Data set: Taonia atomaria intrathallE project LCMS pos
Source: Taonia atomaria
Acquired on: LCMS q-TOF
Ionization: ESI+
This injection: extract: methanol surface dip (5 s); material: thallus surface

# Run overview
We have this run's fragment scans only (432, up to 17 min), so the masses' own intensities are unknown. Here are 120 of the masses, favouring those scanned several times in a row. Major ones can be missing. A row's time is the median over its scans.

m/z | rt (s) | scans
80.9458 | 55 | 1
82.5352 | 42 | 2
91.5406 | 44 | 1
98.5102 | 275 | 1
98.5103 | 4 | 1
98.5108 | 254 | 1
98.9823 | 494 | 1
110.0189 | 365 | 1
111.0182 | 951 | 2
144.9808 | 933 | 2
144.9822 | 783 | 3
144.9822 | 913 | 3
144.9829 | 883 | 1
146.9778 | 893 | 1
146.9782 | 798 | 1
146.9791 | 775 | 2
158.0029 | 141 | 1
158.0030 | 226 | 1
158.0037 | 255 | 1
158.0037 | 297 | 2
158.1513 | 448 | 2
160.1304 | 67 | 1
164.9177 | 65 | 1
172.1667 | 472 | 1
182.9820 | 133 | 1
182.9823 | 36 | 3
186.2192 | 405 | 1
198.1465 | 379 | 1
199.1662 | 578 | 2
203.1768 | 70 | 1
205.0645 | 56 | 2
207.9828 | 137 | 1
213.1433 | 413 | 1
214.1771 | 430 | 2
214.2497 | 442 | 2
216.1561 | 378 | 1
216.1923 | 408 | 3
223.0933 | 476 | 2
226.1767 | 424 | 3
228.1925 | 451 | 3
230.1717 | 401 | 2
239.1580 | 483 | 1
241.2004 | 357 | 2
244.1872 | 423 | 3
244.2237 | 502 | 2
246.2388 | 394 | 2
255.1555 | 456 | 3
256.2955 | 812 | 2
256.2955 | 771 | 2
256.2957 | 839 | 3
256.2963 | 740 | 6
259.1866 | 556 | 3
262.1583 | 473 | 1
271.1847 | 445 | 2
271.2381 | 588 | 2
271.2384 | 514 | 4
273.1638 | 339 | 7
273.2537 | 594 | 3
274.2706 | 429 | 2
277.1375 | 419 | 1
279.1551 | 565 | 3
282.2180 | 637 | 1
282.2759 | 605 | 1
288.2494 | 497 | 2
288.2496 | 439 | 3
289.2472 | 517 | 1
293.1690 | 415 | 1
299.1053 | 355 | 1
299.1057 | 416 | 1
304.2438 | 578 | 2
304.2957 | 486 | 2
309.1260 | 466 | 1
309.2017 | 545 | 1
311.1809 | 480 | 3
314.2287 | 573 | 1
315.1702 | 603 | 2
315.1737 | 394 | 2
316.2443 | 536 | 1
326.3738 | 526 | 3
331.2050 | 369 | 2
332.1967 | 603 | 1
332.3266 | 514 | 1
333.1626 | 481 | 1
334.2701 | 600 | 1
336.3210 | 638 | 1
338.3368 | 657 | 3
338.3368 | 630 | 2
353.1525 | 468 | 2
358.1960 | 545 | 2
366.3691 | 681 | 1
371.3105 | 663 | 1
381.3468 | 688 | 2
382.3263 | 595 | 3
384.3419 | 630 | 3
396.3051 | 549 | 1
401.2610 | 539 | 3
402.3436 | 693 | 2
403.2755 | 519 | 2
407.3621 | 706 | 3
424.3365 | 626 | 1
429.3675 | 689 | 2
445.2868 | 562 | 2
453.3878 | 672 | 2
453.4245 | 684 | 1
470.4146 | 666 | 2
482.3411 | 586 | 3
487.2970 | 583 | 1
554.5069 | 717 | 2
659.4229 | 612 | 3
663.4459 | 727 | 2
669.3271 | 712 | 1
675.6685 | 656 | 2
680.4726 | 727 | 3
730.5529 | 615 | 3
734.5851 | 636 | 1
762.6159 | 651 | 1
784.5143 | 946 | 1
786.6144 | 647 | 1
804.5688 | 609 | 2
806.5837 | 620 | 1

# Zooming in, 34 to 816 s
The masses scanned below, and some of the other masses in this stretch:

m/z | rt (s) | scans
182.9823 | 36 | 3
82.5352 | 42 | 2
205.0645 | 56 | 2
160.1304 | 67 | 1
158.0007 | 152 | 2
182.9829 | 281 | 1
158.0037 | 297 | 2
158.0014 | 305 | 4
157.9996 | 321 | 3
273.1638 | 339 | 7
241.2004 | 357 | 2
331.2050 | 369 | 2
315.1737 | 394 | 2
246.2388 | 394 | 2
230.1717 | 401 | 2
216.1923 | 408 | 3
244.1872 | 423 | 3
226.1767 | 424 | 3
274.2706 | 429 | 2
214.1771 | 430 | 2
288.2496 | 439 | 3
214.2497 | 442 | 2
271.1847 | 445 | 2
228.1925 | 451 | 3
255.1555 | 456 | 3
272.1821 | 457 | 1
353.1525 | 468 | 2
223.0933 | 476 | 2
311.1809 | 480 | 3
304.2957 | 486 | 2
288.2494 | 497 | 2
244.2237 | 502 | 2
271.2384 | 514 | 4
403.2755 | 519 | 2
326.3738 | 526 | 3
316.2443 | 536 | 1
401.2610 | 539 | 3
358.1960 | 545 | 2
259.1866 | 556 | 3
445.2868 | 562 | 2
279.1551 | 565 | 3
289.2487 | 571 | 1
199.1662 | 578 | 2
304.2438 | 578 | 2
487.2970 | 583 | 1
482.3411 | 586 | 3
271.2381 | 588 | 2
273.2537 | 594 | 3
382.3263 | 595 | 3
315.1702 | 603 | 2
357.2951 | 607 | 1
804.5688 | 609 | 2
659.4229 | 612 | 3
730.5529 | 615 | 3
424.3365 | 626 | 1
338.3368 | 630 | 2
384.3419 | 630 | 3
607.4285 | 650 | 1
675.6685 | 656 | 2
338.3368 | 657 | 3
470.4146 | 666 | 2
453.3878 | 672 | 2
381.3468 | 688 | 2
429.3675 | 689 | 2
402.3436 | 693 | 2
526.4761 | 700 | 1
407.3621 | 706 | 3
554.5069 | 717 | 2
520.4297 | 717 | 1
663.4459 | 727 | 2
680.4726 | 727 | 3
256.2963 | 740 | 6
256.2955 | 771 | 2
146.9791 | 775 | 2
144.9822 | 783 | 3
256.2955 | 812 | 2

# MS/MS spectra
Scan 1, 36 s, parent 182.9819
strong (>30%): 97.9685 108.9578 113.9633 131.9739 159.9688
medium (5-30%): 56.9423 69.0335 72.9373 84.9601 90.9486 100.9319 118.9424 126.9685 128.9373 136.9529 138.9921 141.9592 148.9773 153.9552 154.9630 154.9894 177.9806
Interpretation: Reads as inorganic or metal-containing ion. (p = 0.65)

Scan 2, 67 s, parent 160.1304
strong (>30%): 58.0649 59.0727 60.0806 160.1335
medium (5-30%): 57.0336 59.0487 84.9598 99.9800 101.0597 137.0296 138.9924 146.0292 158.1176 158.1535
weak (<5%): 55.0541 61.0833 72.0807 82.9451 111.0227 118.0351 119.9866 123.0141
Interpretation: The ion is C8H18NO2+. (p = 0.92).
Annotated peaks:
160.1335 = C8H18NO2+ (precursor)
101.0597 = C5H9O2+ (C3H9N lost)
60.0806 = C3H10N+ (C5H8O2 lost)
59.0487 = C3H7O+ (C5H11NO lost)
58.0649 = C3H8N+ (C5H10O2 lost)
57.0336 = C3H5O+ (C5H13NO lost)

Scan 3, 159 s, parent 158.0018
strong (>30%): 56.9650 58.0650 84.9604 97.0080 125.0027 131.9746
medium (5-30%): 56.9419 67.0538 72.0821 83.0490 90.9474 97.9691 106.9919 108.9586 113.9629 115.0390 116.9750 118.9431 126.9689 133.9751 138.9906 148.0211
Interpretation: Likely calcium adduct ion: CaC6H7ONa+. (p = 0.58)

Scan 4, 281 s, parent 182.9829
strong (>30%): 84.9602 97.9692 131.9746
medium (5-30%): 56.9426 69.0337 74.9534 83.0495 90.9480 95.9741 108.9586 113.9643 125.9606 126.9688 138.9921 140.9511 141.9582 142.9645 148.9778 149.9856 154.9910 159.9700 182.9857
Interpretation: Reads as inorganic or metal-containing ion. (p = 0.80)

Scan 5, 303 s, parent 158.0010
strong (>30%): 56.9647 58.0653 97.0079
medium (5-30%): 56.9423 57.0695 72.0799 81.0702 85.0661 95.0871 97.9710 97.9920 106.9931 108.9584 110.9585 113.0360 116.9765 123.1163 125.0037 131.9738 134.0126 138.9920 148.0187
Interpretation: Likely calcium adduct ion: CaC6H7ONa+. (p = 0.58)

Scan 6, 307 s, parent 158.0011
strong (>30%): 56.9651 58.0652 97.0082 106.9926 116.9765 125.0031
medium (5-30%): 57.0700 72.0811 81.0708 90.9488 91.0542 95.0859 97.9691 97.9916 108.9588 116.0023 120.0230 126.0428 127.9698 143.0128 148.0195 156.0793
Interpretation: Likely calcium adduct ion: CaC6H7ONa+. (p = 0.58)

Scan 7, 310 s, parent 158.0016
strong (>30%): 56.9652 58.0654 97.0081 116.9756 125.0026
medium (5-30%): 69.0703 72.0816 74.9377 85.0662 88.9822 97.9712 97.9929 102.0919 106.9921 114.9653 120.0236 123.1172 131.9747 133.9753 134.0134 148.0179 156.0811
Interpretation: Likely calcium adduct ion: CaC6H7ONa+. (p = 0.58)

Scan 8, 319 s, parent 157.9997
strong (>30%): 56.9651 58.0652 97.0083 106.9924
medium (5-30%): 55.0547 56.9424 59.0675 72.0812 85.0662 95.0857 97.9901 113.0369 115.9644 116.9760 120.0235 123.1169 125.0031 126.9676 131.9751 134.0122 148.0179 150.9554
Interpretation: Likely calcium adduct ion: CaC6H7ONa+. (p = 0.58)

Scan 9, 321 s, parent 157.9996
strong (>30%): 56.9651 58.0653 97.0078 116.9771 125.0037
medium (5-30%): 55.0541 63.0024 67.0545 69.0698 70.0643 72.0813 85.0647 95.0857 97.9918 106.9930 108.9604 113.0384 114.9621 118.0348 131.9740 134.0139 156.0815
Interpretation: Likely calcium adduct ion: CaC6H7ONa+. (p = 0.58)

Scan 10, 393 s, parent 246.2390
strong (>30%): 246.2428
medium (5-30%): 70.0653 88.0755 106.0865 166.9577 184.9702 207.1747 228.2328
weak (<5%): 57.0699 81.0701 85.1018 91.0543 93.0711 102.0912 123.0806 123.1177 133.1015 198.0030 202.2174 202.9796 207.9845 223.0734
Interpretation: C14H32NO2+; most likely C14H31NO2 as [M+H]+. No structure assigned. (p = 0.87).
Annotated peaks:
246.2428 = C14H32NO2+ (precursor)
228.2328 = C14H30NO+ (H2O lost)
202.2174 = C12H28NO+ (C2H4O lost)
123.1177 = C9H15+
106.0865 = C4H12NO2+ (C10H20 lost)
102.0912 = C5H12NO+ (C9H20O lost)
88.0755 = C4H10NO+ (C10H22O lost)
85.1018 = C6H13+ (C8H19NO2 lost)
81.0701 = C6H9+
70.0653 = C4H8N+
57.0699 = C4H9+ (C10H23NO2 lost)
Possible structures (probability):
2-[decyl(2-hydroxyethyl)amino]ethanol, CCCCCCCCCCN(CCO)CCO as [M+H]+: 0.19
Myristic acid, CCCCCCCCCCCCCC(=O)O as [M+NH4]+: 0.11
not listed: 0.70

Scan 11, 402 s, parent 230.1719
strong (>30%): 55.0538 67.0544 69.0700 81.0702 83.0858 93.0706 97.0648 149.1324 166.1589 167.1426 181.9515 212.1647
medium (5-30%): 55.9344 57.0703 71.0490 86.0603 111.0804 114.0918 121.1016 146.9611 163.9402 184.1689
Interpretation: Ion formula probably C12H24NO3+. (p = 0.86).
Annotated peaks:
212.1647 = C12H22NO2+ (H2O lost)
184.1689 = C11H22NO+ (CH2O2 lost)
167.1426 = C11H19O+ (CH5NO2 lost)
166.1589 = C11H20N+ (CH2O2 + H2O lost)
149.1324 = C11H17+
121.1016 = C9H13+
114.0918 = C6H12NO+ (C6H12O2 lost)
111.0804 = C7H11O+ (C5H13NO2 lost)
97.0648 = C6H9O+ (C6H15NO2 lost)
93.0706 = C7H9+
86.0603 = C4H8NO+ (C8H16O2 lost)
83.0858 = C6H11+ (C6H13NO3 lost)
81.0702 = C6H9+ (C6H15NO3 lost)
71.0490 = C4H7O+ (C8H17NO2 lost)
69.0700 = C5H9+ (C7H15NO3 lost)
67.0544 = C5H7+ (C7H17NO3 lost)
57.0703 = C4H9+ (C8H15NO3 lost)
55.0538 = C4H7+ (C8H17NO3 lost)

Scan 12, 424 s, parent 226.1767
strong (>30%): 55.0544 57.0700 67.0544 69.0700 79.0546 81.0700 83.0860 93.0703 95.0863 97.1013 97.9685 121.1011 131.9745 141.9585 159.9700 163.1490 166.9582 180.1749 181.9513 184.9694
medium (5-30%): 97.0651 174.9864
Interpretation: Ion formula probably C13H24NO2+. This ion alone may not settle the call. (p = 0.76).
Annotated peaks:
180.1749 = C12H22N+ (CH2O2 lost)
163.1490 = C12H19+ (CH5NO2 lost)
121.1011 = C9H13+ (C4H11NO2 lost)
97.1013 = C7H13+ (C6H11NO2 lost)
97.0651 = C6H9O+ (C7H15NO lost)
95.0863 = C7H11+ (C6H13NO2 lost)
93.0703 = C7H9+ (C6H15NO2 lost)
83.0860 = C6H11+ (C7H13NO2 lost)
81.0700 = C6H9+ (C7H15NO2 lost)
79.0546 = C6H7+ (C7H17NO2 lost)
69.0700 = C5H9+ (C8H15NO2 lost)
67.0544 = C5H7+ (C8H17NO2 lost)
57.0700 = C4H9+ (C9H15NO2 lost)
55.0544 = C4H7+ (C9H17NO2 lost)

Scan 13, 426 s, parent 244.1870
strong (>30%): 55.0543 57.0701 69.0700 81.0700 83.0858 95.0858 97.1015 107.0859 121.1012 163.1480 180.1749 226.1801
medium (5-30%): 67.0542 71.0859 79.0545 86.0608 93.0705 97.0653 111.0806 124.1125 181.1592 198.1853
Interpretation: C13H26NO3+; most likely C13H25NO3 as [M+H]+. No structure assigned. (p = 0.99). Likely class: Fatty Acyls.
Annotated peaks:
226.1801 = C13H24NO2+ (H2O lost)
198.1853 = C12H24NO+ (CH2O2 lost)
181.1592 = C12H21O+ (CH5NO2 lost)
180.1749 = C12H22N+ (CH2O2 + H2O lost)
163.1480 = C12H19+
124.1125 = C8H14N+ (C5H12O3 lost)
121.1012 = C9H13+
111.0806 = C7H11O+ (C6H15NO2 lost)
107.0859 = C8H11+
97.1015 = C7H13+ (C6H13NO3 lost)
97.0653 = C6H9O+ (C7H17NO2 lost)
95.0858 = C7H11+ (C6H15NO3 lost)
93.0705 = C7H9+
86.0608 = C4H8NO+ (C9H18O2 lost)
83.0858 = C6H11+ (C7H15NO3 lost)
81.0700 = C6H9+ (C7H17NO3 lost)
79.0545 = C6H7+
71.0859 = C5H11+ (C8H15NO3 lost)
69.0700 = C5H9+ (C8H17NO3 lost)
67.0542 = C5H7+ (C8H19NO3 lost)
57.0701 = C4H9+ (C9H17NO3 lost)
55.0543 = C4H7+ (C9H19NO3 lost)
Possible structures for C13H25NO3 [M+H]+ (probability):
13-amino-13-oxotridecanoic acid, NC(=O)CCCCCCCCCCCC(=O)O (in silico): 0.19
not listed: 0.81

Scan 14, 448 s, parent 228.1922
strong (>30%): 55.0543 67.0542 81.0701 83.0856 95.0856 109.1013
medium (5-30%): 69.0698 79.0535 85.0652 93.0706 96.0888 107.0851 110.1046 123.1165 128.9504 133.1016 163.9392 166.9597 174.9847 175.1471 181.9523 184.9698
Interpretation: The ion is C13H26NO2+. (p = 1.00).
Annotated peaks:
133.1016 = C10H13+
123.1165 = C9H15+ (C4H11NO2 lost)
109.1013 = C8H13+ (C5H13NO2 lost)
107.0851 = C8H11+
95.0856 = C7H11+ (C6H15NO2 lost)
93.0706 = C7H9+
85.0652 = C5H9O+ (C8H17NO lost)
83.0856 = C6H11+ (C7H15NO2 lost)
81.0701 = C6H9+ (C7H17NO2 lost)
79.0535 = C6H7+
69.0698 = C5H9+ (C8H17NO2 lost)
67.0542 = C5H7+ (C8H19NO2 lost)
55.0543 = C4H7+ (C9H19NO2 lost)

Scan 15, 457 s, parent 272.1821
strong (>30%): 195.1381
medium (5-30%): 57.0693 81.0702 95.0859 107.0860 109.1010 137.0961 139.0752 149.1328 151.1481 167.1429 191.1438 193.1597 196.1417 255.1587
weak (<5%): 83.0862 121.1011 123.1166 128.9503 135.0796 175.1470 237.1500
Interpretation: C14H26NO4+; most likely C14H22O4 as [M+NH4]+. No structure assigned. (p = 0.95).
Annotated peaks:
255.1587 = C14H23O4+ (NH3 lost)
195.1381 = C12H19O2+ (C2H7NO2 lost)
193.1597 = C13H21O+ (CH5NO3 lost)
191.1438 = C13H19O+
167.1429 = C11H19O+ (C3H7NO3 lost)
151.1481 = C11H19+ (C3H7NO4 lost)
149.1328 = C11H17+ (C3H9NO4 lost)
139.0752 = C8H11O2+ (C6H15NO2 lost)
137.0961 = C9H13O+ (C5H13NO3 lost)
135.0796 = C9H11O+
123.1166 = C9H15+ (C5H11NO4 lost)
121.1011 = C9H13+ (C5H13NO4 lost)
109.1010 = C8H13+ (C6H13NO4 lost)
107.0860 = C8H11+ (C6H15NO4 lost)
95.0859 = C7H11+ (C7H15NO4 lost)
83.0862 = C6H11+ (C8H15NO4 lost)
81.0702 = C6H9+ (C8H17NO4 lost)
57.0693 = C4H9+
Possible structures for C14H22O4 [M+NH4]+ (probability):
CCC1(C(C)C)OC(=O)C(=C(C)OC(C)=O)C1C: 0.16
CC(C)(C)CC(C)(C)C1=CC(=O)OC1CC(=O)O: 0.06
CCC1(CC)OC(=O)C(=C(C)OC(C)=O)C1(C)C: 0.05
not listed: 0.73

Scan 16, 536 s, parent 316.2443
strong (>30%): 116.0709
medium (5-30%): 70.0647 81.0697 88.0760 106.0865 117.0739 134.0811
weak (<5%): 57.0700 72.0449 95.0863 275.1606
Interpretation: The ion is C17H34NO4+. (p = 1.00).
Annotated peaks:
134.0811 = C5H12NO3+ (C12H22O lost)
116.0709 = C5H10NO2+
106.0865 = C4H12NO2+
95.0863 = C7H11+
88.0760 = C4H10NO+
81.0697 = C6H9+
70.0647 = C4H8N+
57.0700 = C4H9+

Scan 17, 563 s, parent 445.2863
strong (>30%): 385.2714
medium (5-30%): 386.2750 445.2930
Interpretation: C25H42NaO5+; most likely C25H42O5 as [M+Na]+. No structure assigned. (p = 0.99).
Annotated peaks:
445.2930 = C25H42NaO5+ (precursor)
385.2714 = C23H38NaO3+ (C2H4O2 lost)

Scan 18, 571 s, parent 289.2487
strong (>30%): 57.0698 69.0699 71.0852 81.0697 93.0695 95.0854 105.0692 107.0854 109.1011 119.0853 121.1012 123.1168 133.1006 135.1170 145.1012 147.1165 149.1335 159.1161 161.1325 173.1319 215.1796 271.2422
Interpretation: The ion is C20H33O+. (p = 1.00).
Annotated peaks:
271.2422 = C20H31+ (H2O lost)
215.1796 = C16H23+ (C4H10O lost)
173.1319 = C13H17+ (C7H16O lost)
161.1325 = C12H17+ (C8H16O lost)
159.1161 = C12H15+ (C8H18O lost)
149.1335 = C11H17+ (C9H16O lost)
147.1165 = C11H15+ (C9H18O lost)
145.1012 = C11H13+ (C9H20O lost)
135.1170 = C10H15+ (C10H18O lost)
133.1006 = C10H13+ (C10H20O lost)
123.1168 = C9H15+ (C11H18O lost)
121.1012 = C9H13+ (C11H20O lost)
119.0853 = C9H11+ (C11H22O lost)
109.1011 = C8H13+ (C12H20O lost)
107.0854 = C8H11+ (C12H22O lost)
105.0692 = C8H9+ (C12H24O lost)
95.0854 = C7H11+ (C13H22O lost)
93.0695 = C7H9+ (C13H24O lost)
81.0697 = C6H9+
71.0852 = C5H11+
69.0699 = C5H9+
57.0698 = C4H9+

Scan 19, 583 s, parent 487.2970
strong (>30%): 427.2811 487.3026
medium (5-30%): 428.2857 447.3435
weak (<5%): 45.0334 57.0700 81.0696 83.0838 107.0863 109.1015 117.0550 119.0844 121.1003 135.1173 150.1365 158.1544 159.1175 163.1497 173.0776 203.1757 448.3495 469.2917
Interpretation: C27H44NaO6+; most likely C27H44O6 as [M+Na]+. No structure assigned. This ion alone may not settle the call. (p = 0.89).
Annotated peaks:
487.3026 = C27H44NaO6+ (precursor)
427.2811 = C25H40NaO4+ (C2H4O2 lost)
159.1175 = C12H15+
135.1173 = C10H15+
121.1003 = C9H13+
117.0550 = C5H9O3+
81.0696 = C6H9+
45.0334 = C2H5O+

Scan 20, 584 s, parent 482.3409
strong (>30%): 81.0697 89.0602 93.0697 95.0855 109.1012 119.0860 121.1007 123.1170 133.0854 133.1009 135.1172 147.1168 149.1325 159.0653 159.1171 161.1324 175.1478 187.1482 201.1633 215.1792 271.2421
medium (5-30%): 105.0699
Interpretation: Elutes with scan 19, and together they fit one molecule, C27H44O6, as [M+Na]+ there and [M+NH4]+ here. So this ion is probably C27H48NO6+.
Annotated peaks:
271.2421 = C20H31+
215.1792 = C16H23+
201.1633 = C15H21+
187.1482 = C14H19+
175.1478 = C13H19+
161.1324 = C12H17+
159.1171 = C12H15+
159.0653 = C7H11O4+
149.1325 = C11H17+
147.1168 = C11H15+
135.1172 = C10H15+
133.1009 = C10H13+
123.1170 = C9H15+
121.1007 = C9H13+
119.0860 = C9H11+
109.1012 = C8H13+
105.0699 = C8H9+
95.0855 = C7H11+
93.0697 = C7H9+
81.0697 = C6H9+

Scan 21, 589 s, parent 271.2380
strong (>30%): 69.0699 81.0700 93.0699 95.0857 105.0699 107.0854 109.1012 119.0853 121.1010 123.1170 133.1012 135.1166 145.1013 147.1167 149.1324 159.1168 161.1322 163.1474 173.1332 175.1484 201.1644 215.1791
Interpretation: The ion is C20H31+. (p = 1.00).
Annotated peaks:
215.1791 = C16H23+ (C4H8 lost)
201.1644 = C15H21+ (C5H10 lost)
175.1484 = C13H19+ (C7H12 lost)
173.1332 = C13H17+ (C7H14 lost)
163.1474 = C12H19+ (C8H12 lost)
161.1322 = C12H17+ (C8H14 lost)
159.1168 = C12H15+ (C8H16 lost)
149.1324 = C11H17+ (C9H14 lost)
147.1167 = C11H15+ (C9H16 lost)
145.1013 = C11H13+ (C9H18 lost)
135.1166 = C10H15+ (C10H16 lost)
133.1012 = C10H13+ (C10H18 lost)
123.1170 = C9H15+ (C11H16 lost)
121.1010 = C9H13+ (C11H18 lost)
119.0853 = C9H11+ (C11H20 lost)
109.1012 = C8H13+ (C12H18 lost)
107.0854 = C8H11+ (C12H20 lost)
105.0699 = C8H9+ (C12H22 lost)
95.0857 = C7H11+ (C13H20 lost)
93.0699 = C7H9+ (C13H22 lost)
81.0700 = C6H9+ (C14H22 lost)
69.0699 = C5H9+

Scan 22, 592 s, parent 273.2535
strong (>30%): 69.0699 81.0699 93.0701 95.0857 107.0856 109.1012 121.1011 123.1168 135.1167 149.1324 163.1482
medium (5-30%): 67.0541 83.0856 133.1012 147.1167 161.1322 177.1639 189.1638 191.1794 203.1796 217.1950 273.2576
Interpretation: The ion is C20H33+. (p = 1.00).
Annotated peaks:
273.2576 = C20H33+ (precursor)
217.1950 = C16H25+ (C4H8 lost)
203.1796 = C15H23+ (C5H10 lost)
191.1794 = C14H23+ (C6H10 lost)
189.1638 = C14H21+ (C6H12 lost)
177.1639 = C13H21+ (C7H12 lost)
163.1482 = C12H19+ (C8H14 lost)
161.1322 = C12H17+ (C8H16 lost)
149.1324 = C11H17+ (C9H16 lost)
147.1167 = C11H15+ (C9H18 lost)
135.1167 = C10H15+ (C10H18 lost)
133.1012 = C10H13+ (C10H20 lost)
123.1168 = C9H15+ (C11H18 lost)
121.1011 = C9H13+ (C11H20 lost)
109.1012 = C8H13+ (C12H20 lost)
107.0856 = C8H11+ (C12H22 lost)
95.0857 = C7H11+ (C13H22 lost)
93.0701 = C7H9+ (C13H24 lost)
83.0856 = C6H11+ (C14H22 lost)
81.0699 = C6H9+ (C14H24 lost)
69.0699 = C5H9+
67.0541 = C5H7+

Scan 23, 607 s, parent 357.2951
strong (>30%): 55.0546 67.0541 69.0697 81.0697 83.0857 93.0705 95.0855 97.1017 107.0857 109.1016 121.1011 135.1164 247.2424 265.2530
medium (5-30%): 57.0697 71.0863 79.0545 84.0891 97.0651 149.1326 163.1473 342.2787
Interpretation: C21H41O4+; most likely C21H40O4 as [M+H]+. No structure assigned. (p = 0.98).
Annotated peaks:
265.2530 = C18H33O+ (C3H8O3 lost)
247.2424 = C18H31+
163.1473 = C12H19+
149.1326 = C11H17+
135.1164 = C10H15+
121.1011 = C9H13+
109.1016 = C8H13+
107.0857 = C8H11+
97.1017 = C7H13+
97.0651 = C6H9O+
95.0855 = C7H11+
93.0705 = C7H9+
83.0857 = C6H11+
81.0697 = C6H9+
79.0545 = C6H7+
71.0863 = C5H11+
69.0697 = C5H9+
67.0541 = C5H7+
57.0697 = C4H9+
55.0546 = C4H7+

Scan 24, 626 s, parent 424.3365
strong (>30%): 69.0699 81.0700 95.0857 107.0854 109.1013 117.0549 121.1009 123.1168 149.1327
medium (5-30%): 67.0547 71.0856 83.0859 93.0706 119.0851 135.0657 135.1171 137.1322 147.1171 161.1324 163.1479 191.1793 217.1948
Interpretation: C25H46NO4+; most likely C25H42O4 as [M+NH4]+. No structure assigned. (p = 0.96). Likely class: Prenol lipids.
Annotated peaks:
217.1948 = C16H25+
191.1793 = C14H23+
163.1479 = C12H19+
161.1324 = C12H17+
149.1327 = C11H17+
147.1171 = C11H15+
137.1322 = C10H17+
135.1171 = C10H15+
135.0657 = C5H11O4+
123.1168 = C9H15+
121.1009 = C9H13+
119.0851 = C9H11+
117.0549 = C5H9O3+
109.1013 = C8H13+
107.0854 = C8H11+
95.0857 = C7H11+
93.0706 = C7H9+
83.0859 = C6H11+
81.0700 = C6H9+
71.0856 = C5H11+
69.0699 = C5H9+
67.0547 = C5H7+

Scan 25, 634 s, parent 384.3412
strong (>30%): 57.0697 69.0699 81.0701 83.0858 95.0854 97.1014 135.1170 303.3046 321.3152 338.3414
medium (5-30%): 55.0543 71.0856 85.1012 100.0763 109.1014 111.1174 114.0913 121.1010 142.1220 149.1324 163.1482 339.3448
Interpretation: C23H46NO3+; most likely C23H45NO3 as [M+H]+. No structure assigned. (p = 0.98).
Annotated peaks:
338.3414 = C22H44NO+ (CH2O2 lost)
321.3152 = C22H41O+ (CH5NO2 lost)
303.3046 = C22H39+
163.1482 = C12H19+
149.1324 = C11H17+
142.1220 = C8H16NO+
135.1170 = C10H15+
121.1010 = C9H13+
114.0913 = C6H12NO+
111.1174 = C8H15+
109.1014 = C8H13+
100.0763 = C5H10NO+
97.1014 = C7H13+
95.0854 = C7H11+
85.1012 = C6H13+
83.0858 = C6H11+
81.0701 = C6H9+
71.0856 = C5H11+
69.0699 = C5H9+
57.0697 = C4H9+
55.0543 = C4H7+

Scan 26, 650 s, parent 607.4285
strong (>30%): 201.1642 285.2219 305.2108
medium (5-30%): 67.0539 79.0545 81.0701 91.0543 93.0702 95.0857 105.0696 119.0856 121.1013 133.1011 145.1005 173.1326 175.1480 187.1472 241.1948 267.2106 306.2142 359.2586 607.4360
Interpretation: Ion formula probably C39H59O5+.
Annotated peaks:
607.4360 = C39H59O5+ (precursor)
359.2586 = C23H35O3+
305.2108 = C19H29O3+
285.2219 = C20H29O+
267.2106 = C20H27+
241.1948 = C18H25+
201.1642 = C15H21+
187.1472 = C14H19+
175.1480 = C13H19+
173.1326 = C13H17+
145.1005 = C11H13+
133.1011 = C10H13+
121.1013 = C9H13+
119.0856 = C9H11+
105.0696 = C8H9+
95.0857 = C7H11+
93.0702 = C7H9+
91.0543 = C7H7+
81.0701 = C6H9+
79.0545 = C6H7+
67.0539 = C5H7+

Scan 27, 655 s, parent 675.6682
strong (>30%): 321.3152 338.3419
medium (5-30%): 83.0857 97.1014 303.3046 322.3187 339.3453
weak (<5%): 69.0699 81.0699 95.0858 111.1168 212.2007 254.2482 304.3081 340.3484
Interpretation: The ion is C44H87N2O2+. (p = 1.00).
Annotated peaks:
338.3419 = C22H44NO+
321.3152 = C22H41O+
303.3046 = C22H39+
97.1014 = C7H13+
95.0858 = C7H11+
83.0857 = C6H11+

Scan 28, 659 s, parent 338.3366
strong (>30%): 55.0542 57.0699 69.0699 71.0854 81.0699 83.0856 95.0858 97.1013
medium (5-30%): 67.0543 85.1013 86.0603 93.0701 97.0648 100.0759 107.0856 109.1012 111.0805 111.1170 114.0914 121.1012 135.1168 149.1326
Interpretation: Tentatively the lipid FA 22:1 amide (C22H43NO, [M+H]+). (p = 0.51).
Annotated peaks:
149.1326 = C11H17+
135.1168 = C10H15+
121.1012 = C9H13+
114.0914 = C6H12NO+
111.1170 = C8H15+
111.0805 = C7H11O+
109.1012 = C8H13+
107.0856 = C8H11+
100.0759 = C5H10NO+
97.1013 = C7H13+
97.0648 = C6H9O+
95.0858 = C7H11+
93.0701 = C7H9+
86.0603 = C4H8NO+
85.1013 = C6H13+
83.0856 = C6H11+
81.0699 = C6H9+
71.0854 = C5H11+
69.0699 = C5H9+
67.0543 = C5H7+
57.0699 = C4H9+
55.0542 = C4H7+

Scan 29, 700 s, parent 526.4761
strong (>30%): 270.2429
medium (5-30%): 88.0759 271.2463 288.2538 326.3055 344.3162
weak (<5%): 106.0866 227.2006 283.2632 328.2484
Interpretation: The ion is C32H64NO4+. (p = 1.00). Likely class: Fatty Acyls.
Annotated peaks:
344.3162 = C20H42NO3+ (C12H22O lost)
326.3055 = C20H40NO2+
288.2538 = C16H34NO3+
283.2632 = C18H35O2+
270.2429 = C16H32NO2+
227.2006 = C14H27O2+
106.0866 = C4H12NO2+
88.0759 = C4H10NO+

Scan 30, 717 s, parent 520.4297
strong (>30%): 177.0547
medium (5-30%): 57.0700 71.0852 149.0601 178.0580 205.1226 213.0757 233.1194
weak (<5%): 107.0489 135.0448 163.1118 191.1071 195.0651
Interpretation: C32H58NO4+; most likely C32H54O4 as [M+NH4]+. No structure assigned. (p = 0.92).
Annotated peaks:
205.1226 = C13H17O2+
195.0651 = C10H11O4+
177.0547 = C10H9O3+
149.0601 = C9H9O2+
135.0448 = C8H7O2+
71.0852 = C5H11+
57.0700 = C4H9+

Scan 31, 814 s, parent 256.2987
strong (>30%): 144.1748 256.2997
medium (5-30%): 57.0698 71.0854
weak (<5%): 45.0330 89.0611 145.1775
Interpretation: The ion is C17H38N+. (p = 1.00).
Annotated peaks:
256.2997 = C17H38N+ (precursor)
144.1748 = C9H22N+ (C8H16 lost)
71.0854 = C5H11+ (C12H27N lost)
57.0698 = C4H9+ (C13H29N lost)

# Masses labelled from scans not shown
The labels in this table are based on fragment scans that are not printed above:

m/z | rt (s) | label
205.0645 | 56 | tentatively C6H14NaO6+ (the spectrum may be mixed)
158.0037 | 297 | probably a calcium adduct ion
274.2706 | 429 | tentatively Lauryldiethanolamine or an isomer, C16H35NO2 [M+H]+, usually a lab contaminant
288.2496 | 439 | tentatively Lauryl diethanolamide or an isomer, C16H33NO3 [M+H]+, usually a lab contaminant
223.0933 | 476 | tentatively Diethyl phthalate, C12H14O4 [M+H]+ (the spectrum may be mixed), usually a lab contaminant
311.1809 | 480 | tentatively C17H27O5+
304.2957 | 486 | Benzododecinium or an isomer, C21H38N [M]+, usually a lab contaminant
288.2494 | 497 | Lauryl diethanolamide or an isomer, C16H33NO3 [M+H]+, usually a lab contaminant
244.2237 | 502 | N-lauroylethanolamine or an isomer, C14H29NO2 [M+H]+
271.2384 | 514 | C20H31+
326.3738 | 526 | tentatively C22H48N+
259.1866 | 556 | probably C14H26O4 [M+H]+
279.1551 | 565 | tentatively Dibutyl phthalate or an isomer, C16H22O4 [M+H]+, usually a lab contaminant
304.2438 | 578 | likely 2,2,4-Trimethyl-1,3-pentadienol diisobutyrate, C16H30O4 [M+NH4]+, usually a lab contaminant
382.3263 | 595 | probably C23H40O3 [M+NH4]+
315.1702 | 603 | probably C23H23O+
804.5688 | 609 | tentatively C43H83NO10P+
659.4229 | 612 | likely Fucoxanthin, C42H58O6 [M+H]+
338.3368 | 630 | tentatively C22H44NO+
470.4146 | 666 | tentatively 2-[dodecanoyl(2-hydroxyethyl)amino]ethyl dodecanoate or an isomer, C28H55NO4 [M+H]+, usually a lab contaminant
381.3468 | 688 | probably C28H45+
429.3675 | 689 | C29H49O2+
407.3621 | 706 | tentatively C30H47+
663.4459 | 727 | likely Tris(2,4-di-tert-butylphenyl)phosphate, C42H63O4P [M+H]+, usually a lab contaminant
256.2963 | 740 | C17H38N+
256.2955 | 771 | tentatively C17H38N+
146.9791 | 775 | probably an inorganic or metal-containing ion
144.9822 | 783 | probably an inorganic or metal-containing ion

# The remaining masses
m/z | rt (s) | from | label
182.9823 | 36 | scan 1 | probably an inorganic or metal-containing ion
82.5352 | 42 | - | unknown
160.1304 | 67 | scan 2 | C8H18NO2+
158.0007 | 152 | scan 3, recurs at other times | probably a calcium adduct ion (perhaps background, or a peak's tail)
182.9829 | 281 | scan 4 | probably an inorganic or metal-containing ion
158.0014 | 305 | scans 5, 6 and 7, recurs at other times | probably a calcium adduct ion (perhaps background, or a peak's tail)
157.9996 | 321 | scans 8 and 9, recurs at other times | probably a calcium adduct ion (perhaps background, or a peak's tail)
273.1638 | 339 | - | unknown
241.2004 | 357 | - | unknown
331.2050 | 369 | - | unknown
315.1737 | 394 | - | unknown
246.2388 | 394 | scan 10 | probably C14H31NO2 [M+H]+
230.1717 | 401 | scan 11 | tentatively C12H24NO3+
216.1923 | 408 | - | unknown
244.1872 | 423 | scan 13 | probably C13H25NO3 [M+H]+
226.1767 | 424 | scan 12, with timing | probably [M+H-H2O]+ of the molecule that gives 244.1872 (C13H25NO3)
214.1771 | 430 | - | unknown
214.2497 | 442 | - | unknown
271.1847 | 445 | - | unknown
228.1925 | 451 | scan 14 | C13H26NO2+
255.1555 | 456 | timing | probably [M+H]+ of the molecule that gives 272.1821 (C14H22O4)
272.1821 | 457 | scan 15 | probably C14H22O4 [M+NH4]+
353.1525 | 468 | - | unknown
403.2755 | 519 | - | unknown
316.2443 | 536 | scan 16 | C17H34NO4+
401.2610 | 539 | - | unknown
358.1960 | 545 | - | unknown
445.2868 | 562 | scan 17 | probably C25H42O5 [M+Na]+
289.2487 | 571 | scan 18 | C20H33O+
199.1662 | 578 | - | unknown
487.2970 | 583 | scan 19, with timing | probably [M+Na]+ of the molecule that gives 482.3411 (C27H44O6)
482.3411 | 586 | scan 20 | probably C27H44O6 [M+NH4]+
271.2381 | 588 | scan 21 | C20H31+
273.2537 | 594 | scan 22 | C20H33+
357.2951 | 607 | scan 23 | probably C21H40O4 [M+H]+
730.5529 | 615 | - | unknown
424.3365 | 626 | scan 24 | probably C25H42O4 [M+NH4]+
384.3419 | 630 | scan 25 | probably C23H45NO3 [M+H]+
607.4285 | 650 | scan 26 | tentatively C39H59O5+
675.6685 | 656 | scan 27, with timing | probably [2M+H]+ of the molecule that gives 338.3368 (tentatively FA 22:1 amide), usually a lab contaminant
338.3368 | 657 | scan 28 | tentatively FA 22:1 amide, C22H43NO [M+H]+, usually a lab contaminant
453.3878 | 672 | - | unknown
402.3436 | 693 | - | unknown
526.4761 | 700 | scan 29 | C32H64NO4+
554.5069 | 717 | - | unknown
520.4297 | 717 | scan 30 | probably C32H54O4 [M+NH4]+
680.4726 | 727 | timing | probably [M+NH4]+ of the molecule that gives 663.4459 (likely Tris(2,4-di-tert-butylphenyl)phosphate), usually a lab contaminant
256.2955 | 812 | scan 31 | C17H38N+

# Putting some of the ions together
- At 423 s, 2 masses probably come from one molecule, C13H25NO3: 244.1872 [M+H]+ and 226.1767 [M+H-H2O]+.
- At 457 s, 2 masses probably come from one molecule, C14H22O4: 272.1821 [M+NH4]+ and 255.1555 [M+H]+.
- At 586 s, 2 masses probably come from one molecule, C27H44O6: 482.3411 [M+NH4]+ and 487.2970 [M+Na]+.
- At 657 s, 2 masses probably come from one molecule, tentatively FA 22:1 amide (C22H43NO), usually a lab contaminant: 338.3368 [M+H]+ and 675.6685 [2M+H]+.
- At 727 s, 2 masses probably come from one molecule, likely Tris(2,4-di-tert-butylphenyl)phosphate (C42H63O4P), usually a lab contaminant: 663.4459 [M+H]+ and 680.4726 [M+NH4]+.